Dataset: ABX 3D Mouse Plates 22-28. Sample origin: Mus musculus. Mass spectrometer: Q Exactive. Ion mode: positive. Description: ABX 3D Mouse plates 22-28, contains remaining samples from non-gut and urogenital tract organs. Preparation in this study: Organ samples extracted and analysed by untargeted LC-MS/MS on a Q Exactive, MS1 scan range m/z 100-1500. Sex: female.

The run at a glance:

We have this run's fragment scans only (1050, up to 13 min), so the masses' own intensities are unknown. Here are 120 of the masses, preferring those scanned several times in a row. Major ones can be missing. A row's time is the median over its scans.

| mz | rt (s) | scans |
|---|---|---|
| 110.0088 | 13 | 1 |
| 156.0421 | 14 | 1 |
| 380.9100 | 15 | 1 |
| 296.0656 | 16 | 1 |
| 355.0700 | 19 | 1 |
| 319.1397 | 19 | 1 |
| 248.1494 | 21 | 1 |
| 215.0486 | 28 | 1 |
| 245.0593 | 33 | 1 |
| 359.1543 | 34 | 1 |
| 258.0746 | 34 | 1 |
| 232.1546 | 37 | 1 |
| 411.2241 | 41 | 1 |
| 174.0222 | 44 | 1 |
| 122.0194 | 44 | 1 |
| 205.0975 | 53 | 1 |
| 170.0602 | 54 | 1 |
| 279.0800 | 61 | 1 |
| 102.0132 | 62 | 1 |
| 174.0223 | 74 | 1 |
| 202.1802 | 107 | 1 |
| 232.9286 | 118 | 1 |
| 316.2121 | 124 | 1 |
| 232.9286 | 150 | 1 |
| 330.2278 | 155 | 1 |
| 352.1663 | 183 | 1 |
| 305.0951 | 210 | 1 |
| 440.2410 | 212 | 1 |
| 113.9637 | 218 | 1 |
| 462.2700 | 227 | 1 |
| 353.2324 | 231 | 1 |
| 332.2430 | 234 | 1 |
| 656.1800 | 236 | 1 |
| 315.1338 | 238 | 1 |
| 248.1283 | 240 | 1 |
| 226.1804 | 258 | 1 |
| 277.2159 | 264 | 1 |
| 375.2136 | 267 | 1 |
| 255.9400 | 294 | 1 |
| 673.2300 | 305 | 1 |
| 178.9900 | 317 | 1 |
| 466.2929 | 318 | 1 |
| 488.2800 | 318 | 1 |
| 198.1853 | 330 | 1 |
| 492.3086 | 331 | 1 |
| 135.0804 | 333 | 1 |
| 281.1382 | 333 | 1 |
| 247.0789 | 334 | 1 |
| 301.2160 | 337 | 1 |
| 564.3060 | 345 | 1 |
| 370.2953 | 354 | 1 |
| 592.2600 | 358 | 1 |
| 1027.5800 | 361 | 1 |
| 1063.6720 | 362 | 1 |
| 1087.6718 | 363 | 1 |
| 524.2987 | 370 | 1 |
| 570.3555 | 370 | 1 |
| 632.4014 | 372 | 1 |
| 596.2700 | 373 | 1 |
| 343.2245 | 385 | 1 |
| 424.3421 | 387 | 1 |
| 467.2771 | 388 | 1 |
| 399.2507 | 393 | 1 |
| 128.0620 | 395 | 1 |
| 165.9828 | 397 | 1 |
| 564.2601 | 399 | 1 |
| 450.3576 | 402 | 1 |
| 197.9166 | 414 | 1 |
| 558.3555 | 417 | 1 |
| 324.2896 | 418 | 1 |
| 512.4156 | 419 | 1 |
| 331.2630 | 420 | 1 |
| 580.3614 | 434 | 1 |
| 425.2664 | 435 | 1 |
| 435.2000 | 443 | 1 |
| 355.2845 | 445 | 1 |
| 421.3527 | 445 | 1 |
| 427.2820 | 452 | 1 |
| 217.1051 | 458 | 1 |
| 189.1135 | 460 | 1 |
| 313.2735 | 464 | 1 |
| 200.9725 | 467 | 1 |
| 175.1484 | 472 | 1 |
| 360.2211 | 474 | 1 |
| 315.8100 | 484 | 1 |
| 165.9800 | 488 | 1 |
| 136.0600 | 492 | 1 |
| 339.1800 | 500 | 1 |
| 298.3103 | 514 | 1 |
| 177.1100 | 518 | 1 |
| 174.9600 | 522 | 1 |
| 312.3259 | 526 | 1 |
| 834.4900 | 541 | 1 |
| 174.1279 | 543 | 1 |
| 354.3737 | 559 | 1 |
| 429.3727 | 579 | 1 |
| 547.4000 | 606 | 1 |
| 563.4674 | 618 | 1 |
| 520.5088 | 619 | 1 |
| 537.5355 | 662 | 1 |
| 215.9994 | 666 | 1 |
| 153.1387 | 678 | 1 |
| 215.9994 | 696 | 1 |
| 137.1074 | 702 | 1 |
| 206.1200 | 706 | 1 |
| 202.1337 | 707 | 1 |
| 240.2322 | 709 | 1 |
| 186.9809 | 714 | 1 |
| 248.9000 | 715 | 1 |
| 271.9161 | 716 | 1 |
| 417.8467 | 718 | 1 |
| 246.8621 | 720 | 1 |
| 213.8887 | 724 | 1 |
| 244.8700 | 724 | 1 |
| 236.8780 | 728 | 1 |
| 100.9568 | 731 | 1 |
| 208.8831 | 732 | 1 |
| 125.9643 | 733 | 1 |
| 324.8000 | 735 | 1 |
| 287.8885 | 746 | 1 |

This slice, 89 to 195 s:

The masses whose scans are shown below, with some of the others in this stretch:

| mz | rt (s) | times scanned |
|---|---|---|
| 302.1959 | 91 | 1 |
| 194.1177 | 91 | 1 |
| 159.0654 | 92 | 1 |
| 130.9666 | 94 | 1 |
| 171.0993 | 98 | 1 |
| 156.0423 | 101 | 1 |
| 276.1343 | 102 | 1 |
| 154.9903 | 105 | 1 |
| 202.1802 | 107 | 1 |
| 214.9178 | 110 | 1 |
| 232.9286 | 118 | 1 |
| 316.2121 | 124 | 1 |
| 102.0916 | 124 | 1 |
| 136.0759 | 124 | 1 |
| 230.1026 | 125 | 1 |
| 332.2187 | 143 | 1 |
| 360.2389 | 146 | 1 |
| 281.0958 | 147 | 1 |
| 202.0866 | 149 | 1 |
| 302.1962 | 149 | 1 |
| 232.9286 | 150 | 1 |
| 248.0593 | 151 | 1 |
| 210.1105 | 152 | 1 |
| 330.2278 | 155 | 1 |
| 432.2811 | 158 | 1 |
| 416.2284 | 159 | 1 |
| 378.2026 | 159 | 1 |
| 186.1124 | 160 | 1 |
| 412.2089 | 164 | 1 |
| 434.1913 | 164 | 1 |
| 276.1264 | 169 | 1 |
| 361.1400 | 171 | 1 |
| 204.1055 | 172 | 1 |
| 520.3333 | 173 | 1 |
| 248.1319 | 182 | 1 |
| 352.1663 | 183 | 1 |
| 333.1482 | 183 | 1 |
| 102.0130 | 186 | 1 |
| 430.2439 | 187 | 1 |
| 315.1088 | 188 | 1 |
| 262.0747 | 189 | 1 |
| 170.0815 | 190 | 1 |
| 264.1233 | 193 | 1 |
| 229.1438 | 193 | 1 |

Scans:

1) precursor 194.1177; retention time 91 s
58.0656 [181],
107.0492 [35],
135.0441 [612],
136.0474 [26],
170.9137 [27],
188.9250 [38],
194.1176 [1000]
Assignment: [M]+ of C11H16NO2; best candidate, uncertain: (4-carboxyphenyl)methyl-trimethylazanium, C[N+](C)(C)Cc1ccc(C(=O)O)cc1. Estimated probability 0.58.
Assigned peaks:
58.0656 = C3H8N+ (C8H8O2 lost)
107.0492 = C7H7O+ (C4H9NO lost)
135.0441 = C8H7O2+ (C3H9N lost)
194.1176 = C11H16NO2+ precursor
Candidates for C11H16NO2 [M]+, with the chance of each:
(4-carboxyphenyl)methyl-trimethylazanium, C[N+](C)(C)Cc1ccc(C(=O)O)cc1 (58%)
(3-carboxyphenyl)methyl-trimethylazanium, C[N+](C)(C)Cc1cccc(C(=O)O)c1 (6%)
not listed (36%)

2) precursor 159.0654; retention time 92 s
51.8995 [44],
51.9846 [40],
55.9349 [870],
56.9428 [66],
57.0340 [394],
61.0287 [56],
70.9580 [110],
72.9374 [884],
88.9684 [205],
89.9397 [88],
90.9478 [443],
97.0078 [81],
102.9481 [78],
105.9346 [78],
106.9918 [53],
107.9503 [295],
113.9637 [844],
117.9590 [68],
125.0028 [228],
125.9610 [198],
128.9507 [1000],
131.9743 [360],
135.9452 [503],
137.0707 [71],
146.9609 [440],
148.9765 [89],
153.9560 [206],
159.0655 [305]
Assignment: Best ion formula, uncertain: C7H11O4+. A better scan would help confirm this. Some main peaks are unassigned, so the spectrum may be mixed.

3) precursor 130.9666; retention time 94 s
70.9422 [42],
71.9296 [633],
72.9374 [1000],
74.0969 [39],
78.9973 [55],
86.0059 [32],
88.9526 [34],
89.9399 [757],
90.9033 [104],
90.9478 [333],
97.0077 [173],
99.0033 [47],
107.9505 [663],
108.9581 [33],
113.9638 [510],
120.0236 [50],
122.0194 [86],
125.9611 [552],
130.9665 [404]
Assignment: Probably not a sample metabolite as such: iron adduct ion, FeC2H5NO2+. Estimated probability 0.97.

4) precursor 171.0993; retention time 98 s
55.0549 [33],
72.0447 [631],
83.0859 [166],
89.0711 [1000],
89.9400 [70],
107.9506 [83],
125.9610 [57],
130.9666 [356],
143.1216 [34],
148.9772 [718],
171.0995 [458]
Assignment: No confident match or formula.

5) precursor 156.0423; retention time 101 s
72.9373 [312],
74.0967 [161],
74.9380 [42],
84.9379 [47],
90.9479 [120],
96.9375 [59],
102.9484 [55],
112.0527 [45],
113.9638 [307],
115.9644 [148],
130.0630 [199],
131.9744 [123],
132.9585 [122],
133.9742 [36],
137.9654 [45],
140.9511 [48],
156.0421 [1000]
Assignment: Reads as inorganic or metal-containing ion. A better scan would help confirm this. Estimated probability 0.78.

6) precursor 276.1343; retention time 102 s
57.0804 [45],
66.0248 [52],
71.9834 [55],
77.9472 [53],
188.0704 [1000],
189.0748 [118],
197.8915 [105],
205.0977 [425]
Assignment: Likely Alanyl-tryptophan, CC(N)C(=O)NC(Cc1c[nH]c2ccccc12)C(=O)O or a close isomer (C14H17N3O3, [M+H]+). Estimated probability 0.72. Likely class: Carboxylic acids and derivatives.
Assigned peaks:
188.0704 = C11H10NO2+ (C3H8N2O lost)
205.0977 = C11H13N2O2+ (C3H5NO lost)

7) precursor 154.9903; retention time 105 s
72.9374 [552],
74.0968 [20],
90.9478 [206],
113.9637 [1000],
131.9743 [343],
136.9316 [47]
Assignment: Reads as inorganic or metal-containing ion. Estimated probability 0.80.

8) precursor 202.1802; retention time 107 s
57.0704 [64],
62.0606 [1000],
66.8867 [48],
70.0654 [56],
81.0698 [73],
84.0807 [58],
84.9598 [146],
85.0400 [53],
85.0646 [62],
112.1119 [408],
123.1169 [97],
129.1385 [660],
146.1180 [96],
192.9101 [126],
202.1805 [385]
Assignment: C11H24NO2+; most likely C11H23NO2 as [M+H]+. No structure assigned. Estimated probability 0.81.
Assigned peaks:
57.0704 = C4H9+ (C7H15NO2 lost)
62.0606 = C2H8NO+ (C9H16O lost)
70.0654 = C4H8N+ (C7H16O2 lost)
81.0698 = C6H9+
84.0807 = C5H10N+ (C6H14O2 lost)
85.0646 = C5H9O+ (C6H15NO lost)
112.1119 = C7H14N+ (C4H10O2 lost)
123.1169 = C9H15+
146.1180 = C7H16NO2+ (C4H8 lost)
202.1805 = C11H24NO2+ precursor
Candidates for C11H23NO2 [M+H]+, with the chance of each:
N-(2-hydroxyethyl)nonanamide, CCCCCCCCC(=O)NCCO (27%)
4-Hydroxy-1-(2-hydroxyethyl)-2,2,6,6-tetramethylpiperidine, CC1(C)CC(O)CC(C)(C)N1CCO (13%)
N-(2-hydroxyethyl)-7-methyloctanamide, CC(C)CCCCCC(=O)NCCO (3%)
not listed (57%)

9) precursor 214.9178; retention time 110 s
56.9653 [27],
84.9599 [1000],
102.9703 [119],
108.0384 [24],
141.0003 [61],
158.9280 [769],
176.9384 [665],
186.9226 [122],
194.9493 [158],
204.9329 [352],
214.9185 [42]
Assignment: Reads as inorganic or metal-containing ion. Estimated probability 0.80.

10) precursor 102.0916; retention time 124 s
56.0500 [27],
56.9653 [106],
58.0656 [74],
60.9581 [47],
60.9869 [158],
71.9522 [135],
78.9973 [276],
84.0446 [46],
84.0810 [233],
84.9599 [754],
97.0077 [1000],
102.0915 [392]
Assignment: The ion is C5H12NO+. Some main peaks are unassigned, so the spectrum may be mixed.

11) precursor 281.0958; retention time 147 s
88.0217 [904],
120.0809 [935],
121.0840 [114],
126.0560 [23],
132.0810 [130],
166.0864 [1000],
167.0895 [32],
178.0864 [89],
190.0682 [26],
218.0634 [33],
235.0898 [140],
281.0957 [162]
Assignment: Likely 3-phenyl-2-(1,3-thiazolidine-4-carbonylamino)propanoic acid, O=C(O)C(Cc1ccccc1)NC(=O)C1CSCN1 or a close isomer (C13H16N2O3S, [M+H]+). Estimated probability 0.71. Likely class: Carboxylic acids and derivatives.
Assigned peaks:
88.0217 = C3H6NS+ (C10H11NO3 lost)
120.0809 = C8H10N+ (C5H7NO3S lost)
132.0810 = C9H10N+ (C4H7NO3S lost)
166.0864 = C9H12NO2+ (C4H5NOS lost)
178.0864 = C10H12NO2+ (C3H5NOS lost)
235.0898 = C12H15N2OS+ (CH2O2 lost)
281.0957 = C13H17N2O3S+ precursor

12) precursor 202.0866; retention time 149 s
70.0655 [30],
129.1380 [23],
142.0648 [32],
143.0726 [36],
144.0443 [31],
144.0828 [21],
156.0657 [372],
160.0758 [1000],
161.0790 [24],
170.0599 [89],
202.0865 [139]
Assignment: Best ion formula, uncertain: C12H12NO2+. Estimated probability 0.62.
Assigned peaks:
160.0758 = C10H10NO+ (C2H2O lost)
170.0599 = C11H8NO+ (CH4O lost)
202.0865 = C12H12NO2+ precursor

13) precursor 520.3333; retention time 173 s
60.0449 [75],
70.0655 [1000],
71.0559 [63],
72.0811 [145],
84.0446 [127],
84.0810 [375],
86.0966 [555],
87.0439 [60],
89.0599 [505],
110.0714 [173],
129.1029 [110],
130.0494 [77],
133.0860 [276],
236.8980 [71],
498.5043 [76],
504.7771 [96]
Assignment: Best ion formula, uncertain: C22H50NO12+. A better scan would help confirm this. Estimated probability 0.78.
Assigned peaks:
87.0439 = C4H7O2+
89.0599 = C4H9O2+
133.0860 = C6H13O3+

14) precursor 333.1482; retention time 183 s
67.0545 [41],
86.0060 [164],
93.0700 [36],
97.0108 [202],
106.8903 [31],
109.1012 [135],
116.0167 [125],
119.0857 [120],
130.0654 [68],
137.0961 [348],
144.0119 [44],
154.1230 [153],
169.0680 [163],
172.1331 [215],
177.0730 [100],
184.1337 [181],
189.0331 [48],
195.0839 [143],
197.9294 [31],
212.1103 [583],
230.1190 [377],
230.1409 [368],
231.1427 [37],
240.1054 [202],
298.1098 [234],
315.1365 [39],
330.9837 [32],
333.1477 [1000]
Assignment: C14H25N2O5S+; most likely C14H24N2O5S as [M+H]+. No structure assigned. Estimated probability 0.89. Likely class: Carboxylic acids and derivatives.
Assigned peaks:
67.0545 = C5H7+
86.0060 = C3H4NS+
93.0700 = C7H9+
97.0108 = C5H5S+
109.1012 = C8H13+
116.0167 = C4H6NOS+
119.0857 = C9H11+
130.0654 = C9H8N+
137.0961 = C9H13O+ (C5H12N2O4S lost)
144.0119 = C5H6NO2S+ (C9H19NO3 lost)
154.1230 = C9H16NO+ (C5H9NO4S lost)
169.0680 = C9H13OS+ (C5H12N2O4 lost)
172.1331 = C9H18NO2+ (C5H7NO3S lost)
177.0730 = C11H13S+
184.1337 = C10H18NO2+ (C4H7NO3S lost)
189.0331 = C6H9N2O3S+ (C8H16O2 lost)
195.0839 = C11H15OS+ (C3H10N2O4 lost)
212.1103 = C11H18NOS+ (C3H7NO4 lost)
230.1409 = C14H18N2O+•
240.1054 = C12H18NO2S+ (C2H7NO3 lost)
315.1365 = C14H23N2O4S+ (H2O lost)
333.1477 = C14H25N2O5S+ precursor
Candidates for C14H24N2O5S [M+H]+, with the chance of each:
O=C(O)CCCCCCCC1NC(C(=O)NCC(=O)O)CS1 (in silico) (17%)
not listed (83%)

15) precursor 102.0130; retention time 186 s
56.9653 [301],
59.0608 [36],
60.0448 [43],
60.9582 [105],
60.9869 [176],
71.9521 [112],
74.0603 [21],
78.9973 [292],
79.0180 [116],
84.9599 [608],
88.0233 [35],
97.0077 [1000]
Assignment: Reads as inorganic or metal-containing ion. Estimated probability 0.80.

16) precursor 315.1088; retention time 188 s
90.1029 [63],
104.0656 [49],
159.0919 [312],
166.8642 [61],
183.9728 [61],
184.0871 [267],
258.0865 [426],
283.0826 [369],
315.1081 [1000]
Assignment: C15H15N4O4+; most likely C15H14N4O4 as [M+H]+. No structure assigned. Estimated probability 0.94. Likely class: Pteridines and derivatives.
Assigned peaks:
159.0919 = C10H11N2+ (C5H4N2O4 lost)
184.0871 = C11H10N3+ (C4H5NO4 lost)
283.0826 = C14H11N4O3+ (CH4O lost)
315.1081 = C15H15N4O4+ precursor

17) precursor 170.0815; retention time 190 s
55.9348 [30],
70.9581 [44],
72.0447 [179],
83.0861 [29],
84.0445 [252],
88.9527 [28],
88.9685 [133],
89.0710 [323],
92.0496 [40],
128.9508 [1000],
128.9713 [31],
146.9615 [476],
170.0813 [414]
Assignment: Best ion formula, uncertain: C8H12NO3+. Another ion of the same compound would help confirm this. Some main peaks are unassigned, so the spectrum may be mixed.

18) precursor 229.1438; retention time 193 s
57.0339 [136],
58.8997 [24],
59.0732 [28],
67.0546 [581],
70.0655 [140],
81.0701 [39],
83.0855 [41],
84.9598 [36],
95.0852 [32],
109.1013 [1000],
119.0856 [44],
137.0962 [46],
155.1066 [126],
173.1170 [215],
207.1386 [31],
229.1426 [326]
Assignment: Small ions: 155.1066 C9H15O2+, 109.1013 C8H13+, 70.0655 C4H8N+, 67.0546 C5H7+, 57.0339 C3H5O+.

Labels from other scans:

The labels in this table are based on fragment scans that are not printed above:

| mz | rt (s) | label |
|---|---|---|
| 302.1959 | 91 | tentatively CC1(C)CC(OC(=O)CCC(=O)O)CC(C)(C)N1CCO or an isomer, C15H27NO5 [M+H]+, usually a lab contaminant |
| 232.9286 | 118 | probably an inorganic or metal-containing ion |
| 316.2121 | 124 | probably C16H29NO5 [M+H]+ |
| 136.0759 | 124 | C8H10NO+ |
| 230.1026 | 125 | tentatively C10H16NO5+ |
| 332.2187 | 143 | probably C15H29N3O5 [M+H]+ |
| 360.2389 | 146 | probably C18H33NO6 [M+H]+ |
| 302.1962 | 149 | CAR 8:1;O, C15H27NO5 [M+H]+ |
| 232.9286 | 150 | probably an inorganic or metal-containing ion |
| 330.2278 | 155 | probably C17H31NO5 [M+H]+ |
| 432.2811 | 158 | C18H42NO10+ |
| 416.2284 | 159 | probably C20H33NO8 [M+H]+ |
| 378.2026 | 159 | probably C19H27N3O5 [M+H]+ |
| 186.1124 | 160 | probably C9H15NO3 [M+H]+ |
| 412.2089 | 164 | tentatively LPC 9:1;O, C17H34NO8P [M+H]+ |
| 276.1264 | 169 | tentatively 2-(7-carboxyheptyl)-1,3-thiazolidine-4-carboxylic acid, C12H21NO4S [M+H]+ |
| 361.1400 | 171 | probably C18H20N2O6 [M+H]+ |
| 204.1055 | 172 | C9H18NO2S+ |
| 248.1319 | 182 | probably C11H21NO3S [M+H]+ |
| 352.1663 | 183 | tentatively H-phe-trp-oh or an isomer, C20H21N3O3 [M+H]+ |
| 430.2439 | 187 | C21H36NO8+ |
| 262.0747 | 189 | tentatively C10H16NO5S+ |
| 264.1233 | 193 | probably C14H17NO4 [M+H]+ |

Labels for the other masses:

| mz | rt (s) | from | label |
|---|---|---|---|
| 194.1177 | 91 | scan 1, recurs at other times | tentatively (4-carboxyphenyl)methyl-trimethylazanium, C11H16NO2 [M]+, usually a lab contaminant (perhaps background, or a peak's tail) |
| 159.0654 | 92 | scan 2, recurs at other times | tentatively C7H11O4+ (the spectrum may be mixed) (perhaps background, or a peak's tail) |
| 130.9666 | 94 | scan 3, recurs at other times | probably an iron adduct ion (perhaps background, or a peak's tail) |
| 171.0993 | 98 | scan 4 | no label |
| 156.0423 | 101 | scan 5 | probably an inorganic or metal-containing ion |
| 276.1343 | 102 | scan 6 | likely Alanyl-tryptophan or an isomer, C14H17N3O3 [M+H]+ |
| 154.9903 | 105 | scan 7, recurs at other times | probably an inorganic or metal-containing ion (perhaps background, or a peak's tail) |
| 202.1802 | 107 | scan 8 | probably C11H23NO2 [M+H]+ |
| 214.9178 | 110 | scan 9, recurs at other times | probably an inorganic or metal-containing ion (perhaps background, or a peak's tail) |
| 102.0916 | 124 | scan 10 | probably C5H12NO+ (the spectrum may be mixed) |
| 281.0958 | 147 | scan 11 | likely 3-phenyl-2-(1,3-thiazolidine-4-carbonylamino)propanoic acid or an isomer, C13H16N2O3S [M+H]+ |
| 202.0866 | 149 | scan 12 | tentatively C12H12NO2+ |
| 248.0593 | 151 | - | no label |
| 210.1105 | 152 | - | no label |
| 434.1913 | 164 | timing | probably [M+Na]+ of the molecule that gives 412.2089 (tentatively LPC 9:1;O) |
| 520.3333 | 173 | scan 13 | tentatively C22H50NO12+ |
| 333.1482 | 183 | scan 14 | probably C14H24N2O5S [M+H]+ |
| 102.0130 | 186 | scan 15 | probably an inorganic or metal-containing ion |
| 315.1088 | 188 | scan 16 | probably C15H14N4O4 [M+H]+ |
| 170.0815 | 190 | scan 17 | tentatively C8H12NO3+ (the spectrum may be mixed) |
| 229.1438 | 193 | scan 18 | no label |

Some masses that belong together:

- At 164 s, 2 masses probably come from one molecule, tentatively LPC 9:1;O (C17H34NO8P): 412.2089 [M+H]+ and 434.1913 [M+Na]+.